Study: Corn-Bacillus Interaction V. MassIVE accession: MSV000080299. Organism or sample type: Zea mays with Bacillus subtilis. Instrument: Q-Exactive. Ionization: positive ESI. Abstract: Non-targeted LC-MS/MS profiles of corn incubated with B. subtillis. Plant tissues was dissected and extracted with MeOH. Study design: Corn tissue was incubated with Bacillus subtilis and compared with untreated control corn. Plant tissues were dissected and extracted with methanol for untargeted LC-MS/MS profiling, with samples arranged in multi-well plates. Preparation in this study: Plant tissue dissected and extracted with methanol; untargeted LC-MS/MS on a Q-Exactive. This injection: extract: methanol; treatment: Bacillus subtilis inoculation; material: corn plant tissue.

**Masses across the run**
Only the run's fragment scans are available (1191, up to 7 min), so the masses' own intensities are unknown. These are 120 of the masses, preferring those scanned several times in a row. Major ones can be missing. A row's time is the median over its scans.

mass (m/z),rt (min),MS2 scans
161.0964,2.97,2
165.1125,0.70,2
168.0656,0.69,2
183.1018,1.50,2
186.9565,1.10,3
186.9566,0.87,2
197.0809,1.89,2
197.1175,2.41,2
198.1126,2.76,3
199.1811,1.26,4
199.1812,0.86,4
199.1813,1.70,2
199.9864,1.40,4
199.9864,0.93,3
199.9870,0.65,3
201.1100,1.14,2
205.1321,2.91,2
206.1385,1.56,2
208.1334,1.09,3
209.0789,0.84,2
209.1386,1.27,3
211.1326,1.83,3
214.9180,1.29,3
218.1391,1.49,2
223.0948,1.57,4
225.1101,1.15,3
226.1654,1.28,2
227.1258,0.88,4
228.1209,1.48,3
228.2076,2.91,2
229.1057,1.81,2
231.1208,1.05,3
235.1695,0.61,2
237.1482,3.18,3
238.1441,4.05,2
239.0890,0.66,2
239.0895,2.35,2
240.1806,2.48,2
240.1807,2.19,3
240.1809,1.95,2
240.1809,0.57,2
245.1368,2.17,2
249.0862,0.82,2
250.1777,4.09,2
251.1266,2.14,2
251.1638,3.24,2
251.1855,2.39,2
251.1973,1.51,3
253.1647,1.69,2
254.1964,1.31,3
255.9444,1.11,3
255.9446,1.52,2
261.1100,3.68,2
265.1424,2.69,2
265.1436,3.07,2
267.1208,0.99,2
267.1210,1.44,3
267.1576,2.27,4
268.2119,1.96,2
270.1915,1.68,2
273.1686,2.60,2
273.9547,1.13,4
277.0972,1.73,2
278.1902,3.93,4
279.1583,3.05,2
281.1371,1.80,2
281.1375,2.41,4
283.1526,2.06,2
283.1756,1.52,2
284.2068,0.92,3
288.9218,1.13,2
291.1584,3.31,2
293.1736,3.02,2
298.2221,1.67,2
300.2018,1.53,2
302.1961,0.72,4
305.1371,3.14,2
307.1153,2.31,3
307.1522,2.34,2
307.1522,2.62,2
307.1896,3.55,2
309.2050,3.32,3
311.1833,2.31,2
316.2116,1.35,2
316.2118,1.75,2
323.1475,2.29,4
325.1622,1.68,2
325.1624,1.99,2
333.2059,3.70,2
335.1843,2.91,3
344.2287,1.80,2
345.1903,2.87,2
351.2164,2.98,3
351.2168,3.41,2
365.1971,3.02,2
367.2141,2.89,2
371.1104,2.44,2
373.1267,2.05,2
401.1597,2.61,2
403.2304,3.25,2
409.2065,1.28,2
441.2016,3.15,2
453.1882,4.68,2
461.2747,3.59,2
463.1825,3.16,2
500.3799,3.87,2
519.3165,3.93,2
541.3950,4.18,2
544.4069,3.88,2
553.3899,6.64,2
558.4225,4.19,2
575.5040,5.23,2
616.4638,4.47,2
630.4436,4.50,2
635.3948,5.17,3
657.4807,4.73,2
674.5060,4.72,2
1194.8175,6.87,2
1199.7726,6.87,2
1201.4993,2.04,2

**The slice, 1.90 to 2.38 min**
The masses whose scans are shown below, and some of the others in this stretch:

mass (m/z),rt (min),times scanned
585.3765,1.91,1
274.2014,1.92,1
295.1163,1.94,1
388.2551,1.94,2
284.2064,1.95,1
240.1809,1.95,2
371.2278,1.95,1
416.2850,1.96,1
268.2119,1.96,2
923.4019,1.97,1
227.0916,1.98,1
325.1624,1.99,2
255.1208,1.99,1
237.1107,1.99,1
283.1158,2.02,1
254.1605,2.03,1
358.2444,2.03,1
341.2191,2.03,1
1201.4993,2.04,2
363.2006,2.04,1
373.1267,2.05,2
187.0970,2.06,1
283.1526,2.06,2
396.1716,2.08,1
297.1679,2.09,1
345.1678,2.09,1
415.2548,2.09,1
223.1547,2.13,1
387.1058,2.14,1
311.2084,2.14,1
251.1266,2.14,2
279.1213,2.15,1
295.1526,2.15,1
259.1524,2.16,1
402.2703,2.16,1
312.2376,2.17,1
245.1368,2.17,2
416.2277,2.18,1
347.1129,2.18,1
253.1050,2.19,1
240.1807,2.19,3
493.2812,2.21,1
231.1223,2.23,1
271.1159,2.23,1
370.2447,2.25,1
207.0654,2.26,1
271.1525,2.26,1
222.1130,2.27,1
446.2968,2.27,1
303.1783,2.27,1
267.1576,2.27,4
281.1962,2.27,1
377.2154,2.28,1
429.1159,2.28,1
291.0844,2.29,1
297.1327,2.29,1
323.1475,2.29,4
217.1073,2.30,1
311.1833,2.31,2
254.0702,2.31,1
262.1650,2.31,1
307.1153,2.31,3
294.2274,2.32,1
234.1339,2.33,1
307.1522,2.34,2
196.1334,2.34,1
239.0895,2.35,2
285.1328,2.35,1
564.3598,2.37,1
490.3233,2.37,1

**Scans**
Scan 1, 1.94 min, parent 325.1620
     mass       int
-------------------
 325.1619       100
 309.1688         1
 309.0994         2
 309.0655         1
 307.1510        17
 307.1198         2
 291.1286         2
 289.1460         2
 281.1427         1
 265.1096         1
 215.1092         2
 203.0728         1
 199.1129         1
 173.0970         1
Ion formula probably C15H26NaO6+.
Peak assignments:
  325.1619: precursor
  307.1510: C15H24NaO5+ (H2O lost)
  173.0970: C12H13O+

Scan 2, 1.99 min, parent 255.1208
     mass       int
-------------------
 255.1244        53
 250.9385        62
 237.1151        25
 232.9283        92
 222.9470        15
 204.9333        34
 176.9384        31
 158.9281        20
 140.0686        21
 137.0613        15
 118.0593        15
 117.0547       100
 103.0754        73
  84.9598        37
Small ions: 117.0547 C5H9O3+, 103.0754 C5H11O2+. No confident formula. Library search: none.

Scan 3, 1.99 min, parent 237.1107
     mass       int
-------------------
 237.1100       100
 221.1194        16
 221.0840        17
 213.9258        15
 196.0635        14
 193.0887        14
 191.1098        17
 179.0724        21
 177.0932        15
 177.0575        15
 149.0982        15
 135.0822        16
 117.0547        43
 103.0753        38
Ion formula probably C11H18NaO4+. The call may need more than this one scan.

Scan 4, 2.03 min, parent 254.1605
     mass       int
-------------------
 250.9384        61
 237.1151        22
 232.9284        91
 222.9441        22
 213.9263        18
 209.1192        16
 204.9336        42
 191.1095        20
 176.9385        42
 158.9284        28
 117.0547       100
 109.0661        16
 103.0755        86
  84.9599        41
Likely formula C10H20O6 ([M+NH4]+, ion C10H24NO6+). Much of the strong signal is not assigned to this ion.

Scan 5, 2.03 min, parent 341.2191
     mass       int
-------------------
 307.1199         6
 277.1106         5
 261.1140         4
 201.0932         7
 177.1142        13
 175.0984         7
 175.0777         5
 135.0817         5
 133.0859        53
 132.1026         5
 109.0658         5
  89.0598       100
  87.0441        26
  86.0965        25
Small ions: 133.0859 C6H13O3+, 89.0598 C4H9O2+, 87.0441 C4H7O2+, 86.0965 C5H12N+. Formula candidates: C16H29N4O4+ 0.41. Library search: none.

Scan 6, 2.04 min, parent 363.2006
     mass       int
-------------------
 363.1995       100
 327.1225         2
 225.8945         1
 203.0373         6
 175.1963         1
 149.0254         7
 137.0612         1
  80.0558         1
Composition C15H32NaO8+; not identified further. Another ion of the same compound would help confirm this.

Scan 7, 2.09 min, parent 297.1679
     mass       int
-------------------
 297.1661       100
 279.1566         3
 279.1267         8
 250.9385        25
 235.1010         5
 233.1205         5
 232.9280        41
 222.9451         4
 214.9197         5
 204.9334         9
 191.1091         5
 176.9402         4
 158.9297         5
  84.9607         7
Reads as inorganic or metal-containing ion. A better scan would help confirm this.

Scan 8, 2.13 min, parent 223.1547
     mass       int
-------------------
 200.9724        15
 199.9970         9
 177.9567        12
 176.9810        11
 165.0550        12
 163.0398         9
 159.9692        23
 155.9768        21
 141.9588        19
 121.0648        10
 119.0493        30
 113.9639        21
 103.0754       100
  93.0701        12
[M+H]+ of C10H22O5; a weak lead is Tetraglyme, COCCOCCOCCOCCOC or something close to it.

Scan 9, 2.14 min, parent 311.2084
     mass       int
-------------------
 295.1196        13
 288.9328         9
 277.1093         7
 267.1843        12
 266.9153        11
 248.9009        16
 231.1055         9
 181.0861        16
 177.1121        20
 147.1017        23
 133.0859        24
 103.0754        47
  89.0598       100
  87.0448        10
Ion formula probably C15H27N4O3+.
Peak assignments:
  181.0861: C10H13O3+
  147.1017: C7H15O3+
  103.0754: C5H11O2+
  87.0448: C4H7O2+

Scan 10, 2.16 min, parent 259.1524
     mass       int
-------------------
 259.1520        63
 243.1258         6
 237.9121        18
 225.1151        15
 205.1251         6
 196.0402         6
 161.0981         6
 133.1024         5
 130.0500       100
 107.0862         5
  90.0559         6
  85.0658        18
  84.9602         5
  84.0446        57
Small ions: 107.0862 C8H11+, 84.0446 C4H6NO+. No confident formula. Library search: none.

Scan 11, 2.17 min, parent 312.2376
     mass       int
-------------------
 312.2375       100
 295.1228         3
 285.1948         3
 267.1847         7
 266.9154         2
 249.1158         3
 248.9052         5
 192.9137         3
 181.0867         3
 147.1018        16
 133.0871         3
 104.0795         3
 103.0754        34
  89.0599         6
Ion formula probably C14H34NO6+. The call may need more than this one scan.
Peak assignments:
  312.2375: precursor
  147.1018: C7H15O3+
  103.0754: C5H11O2+
  89.0599: C4H9O2+

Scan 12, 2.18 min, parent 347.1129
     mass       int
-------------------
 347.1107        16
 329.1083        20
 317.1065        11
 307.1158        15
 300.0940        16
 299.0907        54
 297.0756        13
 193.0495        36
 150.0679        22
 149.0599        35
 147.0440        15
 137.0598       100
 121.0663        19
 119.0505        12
Composition C18H19O7+; not identified further.
Candidates, with the chance of each:
  guaiacylglycerol-beta-vanillic acid ether, COc1cc(C(O)C(CO)Oc2ccc(C(=O)O)cc2OC)ccc1O as [M+H-H2O]+ (0.27)
  COc1cc(C2Oc3cc(C=O)cc(OC)c3OC2CO)ccc1O as [M+H]+ (0.05)
  COc1cc(C2Oc3c(OC)cc(C(=O)O)cc3C2CO)ccc1O as [M+H]+ (0.05)
  not listed (0.63)
Peak assignments:
  347.1107: precursor
  299.0907: C17H15O5+ (CH4O2 lost)
  297.0756: C17H13O5+
  193.0495: C10H9O4+
  150.0679: C9H10O2+•
  149.0599: C9H9O2+
  147.0440: C9H7O2+
  137.0598: C8H9O2+

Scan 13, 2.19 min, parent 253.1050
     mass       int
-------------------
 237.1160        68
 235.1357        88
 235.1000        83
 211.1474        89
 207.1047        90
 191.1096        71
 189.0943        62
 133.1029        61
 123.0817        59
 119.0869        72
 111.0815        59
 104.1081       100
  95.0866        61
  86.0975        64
No confident formula. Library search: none.

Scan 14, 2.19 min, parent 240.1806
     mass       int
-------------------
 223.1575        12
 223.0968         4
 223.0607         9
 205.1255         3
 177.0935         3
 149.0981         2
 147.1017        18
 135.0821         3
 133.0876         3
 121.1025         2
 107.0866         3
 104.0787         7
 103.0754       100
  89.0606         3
Appears at about the same time as scan 8, and together they fit one molecule, C10H22O5, as [M+H]+ there and [M+NH4]+ here. C10H22O5, seen as [M+NH4]+; assigned to Tetraglyme, COCCOCCOCCOCCOC. A better scan would help confirm this.
Candidates for C10H22O5 [M+NH4]+, with the chance of each:
  Tetraglyme, COCCOCCOCCOCCOC (0.91)
  not listed (0.09)
Peak assignments:
  147.1017: C7H15O3+
  103.0754: C5H11O2+

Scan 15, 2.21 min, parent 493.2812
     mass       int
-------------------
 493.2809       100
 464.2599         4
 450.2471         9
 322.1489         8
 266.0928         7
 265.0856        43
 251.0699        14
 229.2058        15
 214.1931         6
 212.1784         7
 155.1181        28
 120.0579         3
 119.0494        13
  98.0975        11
[M+H]+ of C28H36N4O4; a weak lead is O=C1C2c3cc(ccc3OC2c2ccc(O)cc2)C2CC(O)=NCCCN1CCCCNCCCN2 or something close to it. Likely class: 2-arylbenzofuran flavonoids.
Candidates for C28H36N4O4 [M+H]+, with the chance of each:
  O=C1C2c3cc(ccc3OC2c2ccc(O)cc2)C2CC(O)=NCCCN1CCCCNCCCN2 (0.35)
  O=C1CC2NCCCNCCCCN(CCCN1)C(=O)C=Cc1ccc(O)c(c1)Oc1ccc2cc1 (0.12)
  O=C1CC2NCCCNCCCCN(CCCN1)C(=O)C1c3c(cccc32)OC1c1ccc(O)cc1 (0.11)
  O=C1CC2NCCCCNCCCN(CCCN1)C(=O)C1c3cc2ccc3OC1c1ccc(O)cc1 (0.06)
  not listed (0.36)
Peak assignments:
  493.2809: precursor
  266.0928: C15H12N3O2+
  265.0856: C17H13O3+
  251.0699: C16H11O3+
  155.1181: C8H15N2O+
  119.0494: C8H7O+

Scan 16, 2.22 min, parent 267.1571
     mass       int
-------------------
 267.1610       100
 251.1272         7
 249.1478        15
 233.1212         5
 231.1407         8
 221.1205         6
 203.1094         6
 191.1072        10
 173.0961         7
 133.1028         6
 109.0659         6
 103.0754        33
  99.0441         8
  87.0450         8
Small ions: 103.0754 C5H11O2+, 99.0441 C5H7O2+. No confident formula. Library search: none.

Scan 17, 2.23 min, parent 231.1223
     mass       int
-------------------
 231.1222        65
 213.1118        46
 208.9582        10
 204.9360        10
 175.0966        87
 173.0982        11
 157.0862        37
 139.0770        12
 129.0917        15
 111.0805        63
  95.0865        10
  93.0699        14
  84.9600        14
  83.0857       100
Composition C11H19O5+; not identified further. A better scan would help confirm this.
Candidates for C11H18O5 [M+H]+, with the chance of each:
  8-(oxiran-2-ylmethoxy)-8-oxooctanoic acid, O=C(O)CCCCCCC(=O)OCC1CO1 (0.22)
  O=C1CCCCCCC(=O)OC(CO)CO1 (in silico) (0.03)
  not listed (0.75)
Peak assignments:
  231.1222: precursor
  213.1118: C11H17O4+ (H2O lost)
  175.0966: C8H15O4+ (C3H4O lost)
  157.0862: C8H13O3+ (C3H6O2 lost)
  129.0917: C7H13O2+
  111.0805: C7H11O+
  95.0865: C7H11+
  93.0699: C7H9+
  83.0857: C6H11+

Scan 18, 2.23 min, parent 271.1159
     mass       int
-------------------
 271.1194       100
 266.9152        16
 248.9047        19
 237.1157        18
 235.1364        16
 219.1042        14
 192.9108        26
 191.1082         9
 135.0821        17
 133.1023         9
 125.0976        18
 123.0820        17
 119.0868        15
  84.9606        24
Reads as inorganic or metal-containing ion. A better scan would help confirm this.

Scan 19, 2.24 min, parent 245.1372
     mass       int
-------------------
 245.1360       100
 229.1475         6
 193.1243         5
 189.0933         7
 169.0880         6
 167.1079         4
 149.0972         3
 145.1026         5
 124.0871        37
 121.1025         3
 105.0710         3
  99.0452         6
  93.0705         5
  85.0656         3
Elutes with scan 14, and the two masses fit one molecule, C10H22O5, as [M+NH4]+ there and [M+Na]+ here. The ion is then C10H22NaO5+.

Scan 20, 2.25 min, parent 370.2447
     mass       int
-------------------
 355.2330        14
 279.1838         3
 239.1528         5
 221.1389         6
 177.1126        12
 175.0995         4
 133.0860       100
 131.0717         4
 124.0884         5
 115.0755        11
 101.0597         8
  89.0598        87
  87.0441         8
Likely formula C16H32O8 ([M+NH4]+, ion C16H36NO8+).
Candidates, with the chance of each:
  1,4,7,10,13,16,19,22-octaoxacyclotetracosane, C1COCCOCCOCCOCCOCCOCCOCCO1 as [M+NH4]+ (0.35)
  NCCOCCOCCOCCOCCOCCOCCOCCO as [M+H]+ (0.04)
  not listed (0.61)
Peak assignments:
  221.1389: C10H21O5+
  177.1126: C8H17O4+
  133.0860: C6H13O3+
  115.0755: C6H11O2+
  101.0597: C5H9O2+
  89.0598: C4H9O2+
  87.0441: C4H7O2+

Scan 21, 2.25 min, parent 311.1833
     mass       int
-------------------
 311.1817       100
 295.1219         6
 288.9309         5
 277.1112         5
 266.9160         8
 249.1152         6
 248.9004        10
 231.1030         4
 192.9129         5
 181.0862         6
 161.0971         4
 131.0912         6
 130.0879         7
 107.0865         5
No confident formula. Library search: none.

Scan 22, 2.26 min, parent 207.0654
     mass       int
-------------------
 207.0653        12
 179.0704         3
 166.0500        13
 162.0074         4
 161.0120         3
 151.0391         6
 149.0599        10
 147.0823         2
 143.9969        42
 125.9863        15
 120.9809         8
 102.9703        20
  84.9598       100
Reads as calcium adduct ion (CaC5H15N2O4+).

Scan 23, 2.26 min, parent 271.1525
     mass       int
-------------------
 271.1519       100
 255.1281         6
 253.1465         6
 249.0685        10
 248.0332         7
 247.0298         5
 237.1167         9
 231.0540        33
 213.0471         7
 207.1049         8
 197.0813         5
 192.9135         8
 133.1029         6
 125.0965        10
Reads as inorganic or metal-containing ion. A better scan would help confirm this.

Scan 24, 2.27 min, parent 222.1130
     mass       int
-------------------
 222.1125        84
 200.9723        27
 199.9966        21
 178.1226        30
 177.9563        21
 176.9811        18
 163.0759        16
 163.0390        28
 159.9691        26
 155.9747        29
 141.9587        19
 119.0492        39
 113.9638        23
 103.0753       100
Ion formula probably C12H16NO3+.
Peak assignments:
  222.1125: precursor
  178.1226: C11H16NO+ (CO2 lost)
  163.0759: C10H11O2+ (C2H5NO lost)
  163.0390: C9H7O3+ (C3H9N lost)
  119.0492: C8H7O+
  103.0753: C5H11O2+

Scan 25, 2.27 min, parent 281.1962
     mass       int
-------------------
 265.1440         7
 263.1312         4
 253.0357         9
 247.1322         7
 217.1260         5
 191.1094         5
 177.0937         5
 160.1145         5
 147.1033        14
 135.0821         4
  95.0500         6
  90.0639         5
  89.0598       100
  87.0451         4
Ion formula probably C13H29O6+.
Peak assignments:
  95.0500: C6H7O+
  89.0598: C4H9O2+
  87.0451: C4H7O2+

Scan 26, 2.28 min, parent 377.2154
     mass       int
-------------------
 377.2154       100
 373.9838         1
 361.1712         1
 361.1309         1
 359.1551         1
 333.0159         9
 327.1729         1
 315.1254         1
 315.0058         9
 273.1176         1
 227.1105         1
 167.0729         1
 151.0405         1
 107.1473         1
Composition C16H34NaO8+; not identified further. Another ion of the same compound would help confirm this.

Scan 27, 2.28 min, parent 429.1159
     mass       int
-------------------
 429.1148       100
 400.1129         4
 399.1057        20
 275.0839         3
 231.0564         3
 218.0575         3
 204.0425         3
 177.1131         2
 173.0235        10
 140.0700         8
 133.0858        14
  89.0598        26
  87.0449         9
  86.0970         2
Neutral losses: CH2O to 399.1057. Small ions: 133.0858 C6H13O3+, 89.0598 C4H9O2+, 86.0970 C5H12N+. No confident formula. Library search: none.

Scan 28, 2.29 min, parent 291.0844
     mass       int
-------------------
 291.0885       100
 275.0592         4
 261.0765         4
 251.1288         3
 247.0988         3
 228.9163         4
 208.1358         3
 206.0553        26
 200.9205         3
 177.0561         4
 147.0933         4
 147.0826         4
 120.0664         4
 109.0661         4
Small ions: 120.0664 C4H10NO3+. No confident formula. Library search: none.

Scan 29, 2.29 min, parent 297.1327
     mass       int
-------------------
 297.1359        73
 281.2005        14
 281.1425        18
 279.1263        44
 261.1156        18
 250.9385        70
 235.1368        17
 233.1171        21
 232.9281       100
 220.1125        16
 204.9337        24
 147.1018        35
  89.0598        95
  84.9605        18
Neutral losses: CH2O2 + H2O to 233.1171. Small ions: 147.1018 C7H15O3+, 89.0598 C4H9O2+. No confident formula. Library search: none.

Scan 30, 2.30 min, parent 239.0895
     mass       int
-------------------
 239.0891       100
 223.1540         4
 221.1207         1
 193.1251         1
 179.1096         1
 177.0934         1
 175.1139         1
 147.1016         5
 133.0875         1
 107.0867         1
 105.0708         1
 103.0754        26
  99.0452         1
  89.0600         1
[M+Na]+ of C10H16O5; best candidate, uncertain: Lactone G (AA-DEG), O=C1CCCCC(=O)OCCOCCO1. Another ion of the same compound would help confirm this.
Peak assignments:
  239.0891: precursor
  147.1016: C7H15O3+ (C3HNaO2 lost)
  103.0754: C5H11O2+
  89.0600: C4H9O2+

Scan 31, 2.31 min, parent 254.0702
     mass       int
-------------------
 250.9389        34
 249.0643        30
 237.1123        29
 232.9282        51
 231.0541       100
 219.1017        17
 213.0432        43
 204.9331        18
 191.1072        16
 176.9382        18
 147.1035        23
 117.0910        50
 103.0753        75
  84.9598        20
Small ions: 117.0910 C6H13O2+, 103.0753 C5H11O2+. No confident formula. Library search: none.

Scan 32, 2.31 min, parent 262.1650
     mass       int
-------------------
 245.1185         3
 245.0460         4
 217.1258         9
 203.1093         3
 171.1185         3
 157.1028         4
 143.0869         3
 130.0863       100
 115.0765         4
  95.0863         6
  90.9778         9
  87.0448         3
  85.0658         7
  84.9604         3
Ion formula probably C12H24NO5+.
Peak assignments:
  130.0863: C6H12NO2+
  95.0863: C7H11+
  85.0658: C5H9O+

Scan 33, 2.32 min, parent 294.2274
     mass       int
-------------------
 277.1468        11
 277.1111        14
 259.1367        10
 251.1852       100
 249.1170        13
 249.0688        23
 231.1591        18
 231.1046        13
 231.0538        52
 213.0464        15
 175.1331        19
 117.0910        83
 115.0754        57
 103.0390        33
Small ions: 117.0910 C6H13O2+. Formula candidates: C14H32NO5+ 0.47. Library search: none.

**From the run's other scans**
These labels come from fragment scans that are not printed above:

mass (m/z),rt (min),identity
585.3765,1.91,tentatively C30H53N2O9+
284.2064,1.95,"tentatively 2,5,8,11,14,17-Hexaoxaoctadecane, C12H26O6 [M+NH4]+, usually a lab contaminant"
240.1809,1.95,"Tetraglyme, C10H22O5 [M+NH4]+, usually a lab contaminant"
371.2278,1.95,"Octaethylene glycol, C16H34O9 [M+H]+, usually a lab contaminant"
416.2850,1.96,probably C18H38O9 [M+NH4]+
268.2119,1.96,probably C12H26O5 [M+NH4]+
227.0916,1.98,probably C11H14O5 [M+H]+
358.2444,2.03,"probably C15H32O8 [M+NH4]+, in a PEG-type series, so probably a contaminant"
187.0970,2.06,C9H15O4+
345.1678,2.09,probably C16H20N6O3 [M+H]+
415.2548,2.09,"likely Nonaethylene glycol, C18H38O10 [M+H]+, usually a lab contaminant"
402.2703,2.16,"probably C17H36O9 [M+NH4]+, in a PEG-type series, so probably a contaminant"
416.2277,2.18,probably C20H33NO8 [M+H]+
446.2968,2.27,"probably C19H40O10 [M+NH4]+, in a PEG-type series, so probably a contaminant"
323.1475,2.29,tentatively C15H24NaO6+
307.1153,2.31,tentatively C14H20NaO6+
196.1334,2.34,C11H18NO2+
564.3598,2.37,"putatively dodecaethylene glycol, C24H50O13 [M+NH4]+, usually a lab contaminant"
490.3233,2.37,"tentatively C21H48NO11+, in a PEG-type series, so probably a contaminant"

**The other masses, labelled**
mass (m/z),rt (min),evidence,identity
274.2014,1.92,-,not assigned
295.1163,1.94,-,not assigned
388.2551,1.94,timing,"probably [M+NH4]+ of the molecule that gives 371.2278 (Octaethylene glycol), usually a lab contaminant"
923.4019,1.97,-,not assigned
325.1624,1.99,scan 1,tentatively C15H26NaO6+
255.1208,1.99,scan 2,not assigned
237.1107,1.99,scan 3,tentatively C11H18NaO4+
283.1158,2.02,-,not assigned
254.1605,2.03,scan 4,probably C10H20O6 [M+NH4]+ (the spectrum may be mixed)
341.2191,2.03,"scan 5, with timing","probably [M+H]+ of the molecule that gives 358.2444 (C15H32O8), in a PEG-type series, so probably a contaminant"
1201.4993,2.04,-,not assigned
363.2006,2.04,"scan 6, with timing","probably [M+Na]+ of the molecule that gives 358.2444 (C15H32O8), in a PEG-type series, so probably a contaminant"
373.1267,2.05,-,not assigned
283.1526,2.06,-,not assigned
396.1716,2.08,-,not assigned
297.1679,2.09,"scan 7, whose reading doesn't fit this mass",not assigned
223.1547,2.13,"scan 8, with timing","probably [M+H]+ of the molecule that gives 240.1807 (likely Tetraglyme), usually a lab contaminant"
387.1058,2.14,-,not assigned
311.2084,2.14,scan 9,tentatively C15H27N4O3+
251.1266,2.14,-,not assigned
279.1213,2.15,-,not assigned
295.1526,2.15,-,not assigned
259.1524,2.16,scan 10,not assigned
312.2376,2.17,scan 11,tentatively C14H34NO6+
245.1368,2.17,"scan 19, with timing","probably [M+Na]+ of the molecule that gives 240.1807 (likely Tetraglyme), usually a lab contaminant"
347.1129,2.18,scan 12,C18H19O7+
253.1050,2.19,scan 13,not assigned
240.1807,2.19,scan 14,"likely Tetraglyme, C10H22O5 [M+NH4]+, usually a lab contaminant"
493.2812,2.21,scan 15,"tentatively O=C1C2c3cc(ccc3OC2c2ccc(O)cc2)C2CC(O)=NCCCN1CCCCNCCCN2 or an isomer, C28H36N4O4 [M+H]+"
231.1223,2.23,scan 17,probably C11H19O5+
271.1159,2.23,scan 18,probably an inorganic or metal-containing ion
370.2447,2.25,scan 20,probably C16H32O8 [M+NH4]+
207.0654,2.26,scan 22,probably a calcium adduct ion
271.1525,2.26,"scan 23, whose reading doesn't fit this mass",not assigned
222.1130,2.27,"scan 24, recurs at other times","tentatively C12H16NO3+ (perhaps background, or a peak's tail)"
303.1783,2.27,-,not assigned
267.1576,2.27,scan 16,not assigned
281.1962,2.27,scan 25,tentatively C13H29O6+
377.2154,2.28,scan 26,probably C16H34NaO8+
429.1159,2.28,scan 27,not assigned
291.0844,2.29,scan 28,not assigned
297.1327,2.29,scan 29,not assigned
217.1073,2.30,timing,"probably [M+H]+ of the molecule that gives 239.0895 (tentatively Lactone G (AA-DEG)), usually a lab contaminant"
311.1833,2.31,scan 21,not assigned
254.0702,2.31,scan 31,not assigned
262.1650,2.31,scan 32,tentatively C12H24NO5+
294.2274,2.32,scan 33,not assigned
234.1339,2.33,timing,"probably [M+NH4]+ of the molecule that gives 239.0895 (tentatively Lactone G (AA-DEG)), usually a lab contaminant"
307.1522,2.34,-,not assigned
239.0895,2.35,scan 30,"tentatively Lactone G (AA-DEG), C10H16O5 [M+Na]+, usually a lab contaminant"
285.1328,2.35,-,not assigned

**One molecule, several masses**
- At 1.95 min, 2 masses probably come from one molecule, Octaethylene glycol (C16H34O9), usually a lab contaminant: 371.2278 [M+H]+ and 388.2551 [M+NH4]+.
- At 2.03 min, 3 masses probably come from one molecule, C15H32O8, in a PEG-type series, so probably a contaminant: 358.2444 [M+NH4]+, 341.2191 [M+H]+ and 363.2006 [M+Na]+.
- At 2.19 min, 3 masses probably come from one molecule, likely Tetraglyme (C10H22O5), usually a lab contaminant: 240.1807 [M+NH4]+, 223.1547 [M+H]+ and 245.1368 [M+Na]+.
- At 2.35 min, 3 masses probably come from one molecule, tentatively Lactone G (AA-DEG) (C10H16O5), usually a lab contaminant: 239.0895 [M+Na]+, 217.1073 [M+H]+ and 234.1339 [M+NH4]+.